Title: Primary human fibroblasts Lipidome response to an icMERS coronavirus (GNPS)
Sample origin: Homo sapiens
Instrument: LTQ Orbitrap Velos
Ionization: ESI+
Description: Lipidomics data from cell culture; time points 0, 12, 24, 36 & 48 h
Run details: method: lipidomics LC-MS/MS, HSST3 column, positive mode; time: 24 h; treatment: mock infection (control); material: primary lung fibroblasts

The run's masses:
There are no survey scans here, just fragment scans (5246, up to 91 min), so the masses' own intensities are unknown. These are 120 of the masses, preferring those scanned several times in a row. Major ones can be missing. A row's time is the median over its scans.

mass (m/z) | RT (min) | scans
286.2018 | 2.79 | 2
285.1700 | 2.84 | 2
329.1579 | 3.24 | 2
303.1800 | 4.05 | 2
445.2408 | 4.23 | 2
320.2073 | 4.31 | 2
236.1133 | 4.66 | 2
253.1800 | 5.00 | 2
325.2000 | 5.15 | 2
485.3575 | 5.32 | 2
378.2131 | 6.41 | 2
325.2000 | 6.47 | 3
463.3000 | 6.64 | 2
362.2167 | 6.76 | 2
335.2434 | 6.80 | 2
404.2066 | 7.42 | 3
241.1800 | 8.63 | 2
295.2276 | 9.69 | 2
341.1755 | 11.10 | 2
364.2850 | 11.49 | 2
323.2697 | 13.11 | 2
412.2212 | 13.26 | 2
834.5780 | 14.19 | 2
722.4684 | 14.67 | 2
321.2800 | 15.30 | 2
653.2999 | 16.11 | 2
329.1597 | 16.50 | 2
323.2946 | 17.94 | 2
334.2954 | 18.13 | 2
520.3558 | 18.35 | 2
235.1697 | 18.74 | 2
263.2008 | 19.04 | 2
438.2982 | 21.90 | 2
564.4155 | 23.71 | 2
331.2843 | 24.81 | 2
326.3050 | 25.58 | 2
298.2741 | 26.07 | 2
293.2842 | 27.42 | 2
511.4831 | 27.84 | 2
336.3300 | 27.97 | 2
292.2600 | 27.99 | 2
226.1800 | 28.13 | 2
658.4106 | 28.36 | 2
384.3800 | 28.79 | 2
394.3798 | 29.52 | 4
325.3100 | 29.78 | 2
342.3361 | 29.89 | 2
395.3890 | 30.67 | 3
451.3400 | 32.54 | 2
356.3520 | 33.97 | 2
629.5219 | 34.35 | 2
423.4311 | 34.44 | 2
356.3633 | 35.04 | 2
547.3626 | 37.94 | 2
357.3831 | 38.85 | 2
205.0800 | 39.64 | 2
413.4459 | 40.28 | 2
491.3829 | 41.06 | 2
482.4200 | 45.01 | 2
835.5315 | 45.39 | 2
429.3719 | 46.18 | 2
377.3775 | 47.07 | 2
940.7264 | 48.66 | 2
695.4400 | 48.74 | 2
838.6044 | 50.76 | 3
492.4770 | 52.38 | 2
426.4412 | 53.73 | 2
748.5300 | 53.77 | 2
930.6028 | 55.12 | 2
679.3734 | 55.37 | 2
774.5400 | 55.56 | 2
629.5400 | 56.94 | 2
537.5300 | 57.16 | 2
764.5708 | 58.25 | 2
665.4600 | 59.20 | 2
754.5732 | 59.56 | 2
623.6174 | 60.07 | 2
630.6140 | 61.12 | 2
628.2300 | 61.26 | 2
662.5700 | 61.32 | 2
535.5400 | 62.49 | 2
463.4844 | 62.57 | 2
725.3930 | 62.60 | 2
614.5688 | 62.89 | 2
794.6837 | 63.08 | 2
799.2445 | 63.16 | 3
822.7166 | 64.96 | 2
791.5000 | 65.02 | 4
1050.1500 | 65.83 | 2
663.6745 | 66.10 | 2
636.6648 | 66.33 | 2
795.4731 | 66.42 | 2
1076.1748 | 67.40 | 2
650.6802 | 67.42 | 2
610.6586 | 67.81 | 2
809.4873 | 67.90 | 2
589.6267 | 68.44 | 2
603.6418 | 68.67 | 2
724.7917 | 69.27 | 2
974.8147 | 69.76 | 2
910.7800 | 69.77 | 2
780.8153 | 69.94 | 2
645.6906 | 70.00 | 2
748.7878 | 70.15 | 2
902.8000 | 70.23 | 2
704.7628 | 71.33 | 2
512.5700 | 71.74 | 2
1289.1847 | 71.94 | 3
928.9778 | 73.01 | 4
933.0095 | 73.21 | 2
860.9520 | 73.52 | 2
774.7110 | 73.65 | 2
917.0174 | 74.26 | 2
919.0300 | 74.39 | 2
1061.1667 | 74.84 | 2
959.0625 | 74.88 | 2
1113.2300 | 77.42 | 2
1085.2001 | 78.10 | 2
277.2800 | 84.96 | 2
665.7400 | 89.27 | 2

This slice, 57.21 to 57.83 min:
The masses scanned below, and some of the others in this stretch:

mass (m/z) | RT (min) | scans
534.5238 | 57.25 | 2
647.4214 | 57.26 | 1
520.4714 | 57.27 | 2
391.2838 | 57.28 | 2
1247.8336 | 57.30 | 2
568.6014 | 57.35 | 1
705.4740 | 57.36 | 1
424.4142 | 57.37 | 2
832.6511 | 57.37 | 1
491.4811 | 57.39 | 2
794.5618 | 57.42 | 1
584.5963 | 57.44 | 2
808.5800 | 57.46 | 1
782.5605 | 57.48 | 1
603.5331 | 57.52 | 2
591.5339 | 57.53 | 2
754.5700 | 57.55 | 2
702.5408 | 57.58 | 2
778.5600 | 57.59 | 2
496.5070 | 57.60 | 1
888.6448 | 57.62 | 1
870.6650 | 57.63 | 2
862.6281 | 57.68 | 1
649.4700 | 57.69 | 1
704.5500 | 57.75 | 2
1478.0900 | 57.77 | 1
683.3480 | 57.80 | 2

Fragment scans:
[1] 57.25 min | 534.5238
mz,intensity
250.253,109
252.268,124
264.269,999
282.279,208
The fragments point to ceramide: Cer 18:1;O2/17:0, C35H69NO3, [M+H-H2O]+. Double-bond positions are not determined.
Peak assignments:
m/z 282.279 C18H36NO+
m/z 264.269 C18H34N+
m/z 252.268 C17H34N+
m/z 250.253 C17H32N+

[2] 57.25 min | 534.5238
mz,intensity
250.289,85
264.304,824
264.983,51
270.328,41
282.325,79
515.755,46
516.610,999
Ion formula C35H68NO2+; adduct and structure open. A better scan would help confirm this. Much of the strong signal is not assigned to this ion.

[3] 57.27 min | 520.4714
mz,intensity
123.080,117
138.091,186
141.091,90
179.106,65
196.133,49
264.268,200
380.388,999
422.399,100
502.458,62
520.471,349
Ion formula probably C33H62NO3+.
Peak assignments:
m/z 520.471 C33H62NO3+ precursor
m/z 502.458 C33H60NO2+ (H2O lost)
m/z 422.399 C27H52NO2+ (C6H10O lost)
m/z 380.388 C25H50NO+ (C8H12O2 lost)
m/z 264.268 C18H34N+
m/z 196.133 C11H18NO2+
m/z 179.106 C11H15O2+
m/z 141.091 C8H13O2+
m/z 138.091 C8H12NO+
m/z 123.080 C8H11O+

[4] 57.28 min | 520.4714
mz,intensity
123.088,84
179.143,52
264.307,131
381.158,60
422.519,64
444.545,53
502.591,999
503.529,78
Ion formula probably C33H62NO3+. A better scan would help confirm this. Much of the strong signal is not assigned to this ion.

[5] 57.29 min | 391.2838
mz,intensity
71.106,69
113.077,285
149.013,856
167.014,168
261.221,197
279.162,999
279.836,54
Ion formula probably C24H39O4+. A better scan would help confirm this. Much of the strong signal is not assigned to this ion.

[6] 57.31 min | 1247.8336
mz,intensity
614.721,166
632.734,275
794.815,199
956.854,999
Ion C65H119N2O20+, likely [M+H-H2O]+ of C65H120N2O21; structure open. Likely class: Sphingolipids. A better scan would help confirm this.
Structure candidates for C65H120N2O21 [M+H-H2O]+, most likely first:
43% GM3 d18:1/24:0, CCCCCCCCCCCCCC=CC(O)C(COC1OC(CO)C(OC2OC(CO)C(O)C(OC3(C(=O)O)CC(O)C(NC(C)=O)C(C(O)C(O)CO)O3)C2O)C(O)C1O)NC(=O)CCCCCCCCCCCCCCCCCCCCCCC
57% something else
Peak assignments:
m/z 956.854 C57H114NO9+
m/z 794.815 C55H104NO+

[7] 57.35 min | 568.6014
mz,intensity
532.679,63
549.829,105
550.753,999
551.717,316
Ion formula C37H78NO2+; adduct and structure open. A better scan would help confirm this.

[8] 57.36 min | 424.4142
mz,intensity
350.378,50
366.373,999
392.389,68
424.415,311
Ion formula C27H54NO2+; adduct and structure open.
Peak assignments:
m/z 424.415 C27H54NO2+ precursor
m/z 392.389 C26H50NO+ (CH4O lost)
m/z 366.373 C24H48NO+ (C3H6O lost)
m/z 350.378 C24H48N+ (C3H6O2 lost)

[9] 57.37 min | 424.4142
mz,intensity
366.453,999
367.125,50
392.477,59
Ion formula C27H54NO2+; adduct and structure open. A better scan would help confirm this. Much of the strong signal is not assigned to this ion.

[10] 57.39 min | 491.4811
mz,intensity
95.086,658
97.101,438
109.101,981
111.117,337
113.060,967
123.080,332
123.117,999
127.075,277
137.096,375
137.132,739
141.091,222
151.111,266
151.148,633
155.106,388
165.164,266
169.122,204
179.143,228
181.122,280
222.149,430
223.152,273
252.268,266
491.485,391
Ion C33H63O2+, likely [M+H]+ of C33H62O2; structure open.
Structure candidates for C33H62O2 [M+H]+, most likely first:
13% CCCCCCCCCCCCCCCCCCCCCCCCCCCCC1=CC(C)OC1=O (in silico)
87% something else
Peak assignments:
m/z 491.485 C33H63O2+ precursor
m/z 181.122 C11H17O2+
m/z 179.143 C12H19O+
m/z 169.122 C10H17O2+
m/z 165.164 C12H21+
m/z 155.106 C9H15O2+
m/z 151.148 C11H19+
m/z 151.111 C10H15O+
m/z 141.091 C8H13O2+
m/z 137.132 C10H17+
m/z 137.096 C9H13O+
m/z 127.075 C7H11O2+
m/z 123.117 C9H15+
m/z 123.080 C8H11O+
m/z 113.060 C6H9O2+
m/z 111.117 C8H15+
m/z 109.101 C8H13+
m/z 97.101 C7H13+
m/z 95.086 C7H11+

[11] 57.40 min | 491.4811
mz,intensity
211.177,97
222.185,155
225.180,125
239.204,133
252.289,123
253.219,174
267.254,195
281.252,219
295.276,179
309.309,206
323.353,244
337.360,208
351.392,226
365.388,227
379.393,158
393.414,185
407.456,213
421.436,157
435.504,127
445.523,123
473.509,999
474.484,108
Ion formula probably C33H63O2+. A better scan would help confirm this. Much of the strong signal is not assigned to this ion.

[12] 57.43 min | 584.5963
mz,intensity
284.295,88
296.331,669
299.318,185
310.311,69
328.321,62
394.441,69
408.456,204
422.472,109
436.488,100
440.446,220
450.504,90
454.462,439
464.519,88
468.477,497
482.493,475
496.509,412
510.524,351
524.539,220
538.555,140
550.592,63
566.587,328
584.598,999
Ion formula probably C37H78NO3+.
Peak assignments:
m/z 584.598 C37H78NO3+ precursor
m/z 566.587 C37H76NO2+ (H2O lost)
m/z 538.555 C35H72NO2+ (C2H6O lost)
m/z 524.539 C34H70NO2+ (C3H8O lost)
m/z 510.524 C33H68NO2+ (C4H10O lost)
m/z 496.509 C32H66NO2+ (C5H12O lost)
m/z 482.493 C31H64NO2+ (C6H14O lost)
m/z 468.477 C30H62NO2+ (C7H16O lost)
m/z 464.519 C32H66N+ (C5H12O3 lost)
m/z 454.462 C29H60NO2+ (C8H18O lost)
m/z 450.504 C31H64N+ (C6H14O3 lost)
m/z 440.446 C28H58NO2+ (C9H20O lost)
m/z 436.488 C30H62N+ (C7H16O3 lost)
m/z 422.472 C29H60N+ (C8H18O3 lost)
m/z 408.456 C28H58N+ (C9H20O3 lost)
m/z 394.441 C27H56N+ (C10H22O3 lost)
m/z 328.321 C20H42NO2+
m/z 310.311 C20H40NO+
m/z 296.331 C20H42N+
m/z 284.295 C18H38NO+

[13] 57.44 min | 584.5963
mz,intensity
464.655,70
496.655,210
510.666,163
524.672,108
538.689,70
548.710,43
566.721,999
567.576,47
Reads as inorganic or metal-containing ion. A better scan would help confirm this.

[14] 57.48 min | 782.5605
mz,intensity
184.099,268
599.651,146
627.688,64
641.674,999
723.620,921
Ion formula probably C42H82NNaO8P+. A better scan would help confirm this. Much of the strong signal is not assigned to this ion.

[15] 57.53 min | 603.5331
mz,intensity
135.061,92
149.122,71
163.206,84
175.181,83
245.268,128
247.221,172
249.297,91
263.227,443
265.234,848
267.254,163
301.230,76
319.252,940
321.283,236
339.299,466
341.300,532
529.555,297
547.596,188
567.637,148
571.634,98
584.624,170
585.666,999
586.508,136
Ion formula probably C39H71O4+. A better scan would help confirm this.

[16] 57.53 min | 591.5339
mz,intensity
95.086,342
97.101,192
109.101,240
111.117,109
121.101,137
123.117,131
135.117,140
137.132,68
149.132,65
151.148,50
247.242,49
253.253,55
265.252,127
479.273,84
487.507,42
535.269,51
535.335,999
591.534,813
Ion formula probably C38H71O4+.
Peak assignments:
m/z 591.534 C38H71O4+ precursor
m/z 265.252 C18H33O+
m/z 253.253 C17H33O+
m/z 247.242 C18H31+
m/z 151.148 C11H19+
m/z 149.132 C11H17+
m/z 137.132 C10H17+
m/z 135.117 C10H15+
m/z 123.117 C9H15+
m/z 121.101 C9H13+
m/z 111.117 C8H15+
m/z 109.101 C8H13+
m/z 97.101 C7H13+
m/z 95.086 C7H11+

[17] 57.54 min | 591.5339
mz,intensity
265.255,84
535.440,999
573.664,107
Ion formula C38H71O4+; adduct and structure open. A better scan would help confirm this. Much of the strong signal is not assigned to this ion.

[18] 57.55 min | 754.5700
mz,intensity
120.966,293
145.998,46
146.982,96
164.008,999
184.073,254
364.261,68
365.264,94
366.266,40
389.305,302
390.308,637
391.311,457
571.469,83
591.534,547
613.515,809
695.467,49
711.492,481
Ion formula probably C43H81NO7P+. A better scan would help confirm this.

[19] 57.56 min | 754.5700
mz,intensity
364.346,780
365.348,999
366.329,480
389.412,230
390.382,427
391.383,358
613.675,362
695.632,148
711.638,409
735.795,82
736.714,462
Ion formula probably C43H81NO7P+. A better scan would help confirm this. Much of the strong signal is not assigned to this ion.

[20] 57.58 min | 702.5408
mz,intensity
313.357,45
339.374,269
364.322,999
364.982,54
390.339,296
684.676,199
Ion formula C39H77NO7P+; adduct and structure open. A better scan would help confirm this.
Peak assignments:
m/z 390.339 C25H44NO2+
m/z 364.322 C23H42NO2+

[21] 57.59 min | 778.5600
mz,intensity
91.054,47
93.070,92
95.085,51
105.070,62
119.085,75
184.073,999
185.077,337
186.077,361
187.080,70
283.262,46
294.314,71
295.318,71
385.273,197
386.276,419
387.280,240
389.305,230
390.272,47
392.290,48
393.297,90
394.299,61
By mass alone: 119.085 C9H11+, 95.085 C7H11+, 93.070 C7H9+.

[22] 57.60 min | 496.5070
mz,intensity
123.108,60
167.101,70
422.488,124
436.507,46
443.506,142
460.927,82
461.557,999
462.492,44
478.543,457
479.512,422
Reads as inorganic or metal-containing ion. A better scan would help confirm this.

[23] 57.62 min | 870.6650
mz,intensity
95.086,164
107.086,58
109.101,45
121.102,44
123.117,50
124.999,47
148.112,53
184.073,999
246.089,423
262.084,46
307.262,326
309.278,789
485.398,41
By mass alone: 123.117 C9H15+, 107.086 C8H11+, 95.086 C7H11+.

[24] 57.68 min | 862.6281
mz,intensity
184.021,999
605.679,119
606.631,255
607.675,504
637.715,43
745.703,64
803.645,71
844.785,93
Ion formula probably C50H89NO8P+. A better scan would help confirm this.

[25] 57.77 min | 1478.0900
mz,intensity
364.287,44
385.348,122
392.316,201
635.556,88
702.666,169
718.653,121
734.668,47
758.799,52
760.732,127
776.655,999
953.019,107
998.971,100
Ion formula C82H156N2NaO14P2+; adduct and structure open. Another ion of the same compound would help confirm this. Much of the strong signal is not assigned to this ion.

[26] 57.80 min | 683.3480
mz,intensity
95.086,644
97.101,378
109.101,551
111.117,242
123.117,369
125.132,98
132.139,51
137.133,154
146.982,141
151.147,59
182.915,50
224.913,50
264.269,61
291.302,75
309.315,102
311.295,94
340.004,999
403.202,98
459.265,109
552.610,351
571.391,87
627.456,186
By mass alone: 137.133 C10H17+, 132.139 C7H18NO+, 125.132 C9H17+, 123.117 C9H15+, 111.117 C8H15+, 109.101 C8H13+, 97.101 C7H13+, 95.086 C7H11+.

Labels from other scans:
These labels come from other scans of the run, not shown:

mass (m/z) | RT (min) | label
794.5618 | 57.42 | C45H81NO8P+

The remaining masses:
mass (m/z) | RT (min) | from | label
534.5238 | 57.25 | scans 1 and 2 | Cer 18:1;O2/17:0, C35H69NO3 [M+H-H2O]+
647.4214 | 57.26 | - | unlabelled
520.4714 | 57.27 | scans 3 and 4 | tentatively C33H62NO3+
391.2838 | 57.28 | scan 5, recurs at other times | tentatively C24H39O4+ (the spectrum may be mixed) (perhaps background, or a peak's tail)
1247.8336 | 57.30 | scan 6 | probably C65H120N2O21 [M+H-H2O]+
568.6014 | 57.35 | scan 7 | probably C37H78NO2+
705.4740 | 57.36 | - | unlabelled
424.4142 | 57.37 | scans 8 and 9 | C27H54NO2+
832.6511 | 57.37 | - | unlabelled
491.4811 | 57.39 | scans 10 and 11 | probably C33H62O2 [M+H]+
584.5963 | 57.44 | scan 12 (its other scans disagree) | tentatively C37H78NO3+
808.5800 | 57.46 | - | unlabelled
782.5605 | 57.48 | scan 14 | tentatively C42H82NNaO8P+ (the spectrum may be mixed)
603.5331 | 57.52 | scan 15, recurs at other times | tentatively C39H71O4+ (perhaps background, or a peak's tail)
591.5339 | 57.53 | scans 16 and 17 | tentatively C38H71O4+
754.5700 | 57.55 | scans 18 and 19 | tentatively C43H81NO7P+
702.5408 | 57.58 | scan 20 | probably C39H77NO7P+
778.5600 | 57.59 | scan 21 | unlabelled
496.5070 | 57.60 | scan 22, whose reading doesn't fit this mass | unlabelled
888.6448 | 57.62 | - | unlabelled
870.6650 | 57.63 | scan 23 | unlabelled
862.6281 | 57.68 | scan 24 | tentatively C50H89NO8P+
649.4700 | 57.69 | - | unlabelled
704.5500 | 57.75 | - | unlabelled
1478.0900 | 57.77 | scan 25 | probably C82H156N2NaO14P2+ (the spectrum may be mixed)
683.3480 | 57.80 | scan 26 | unlabelled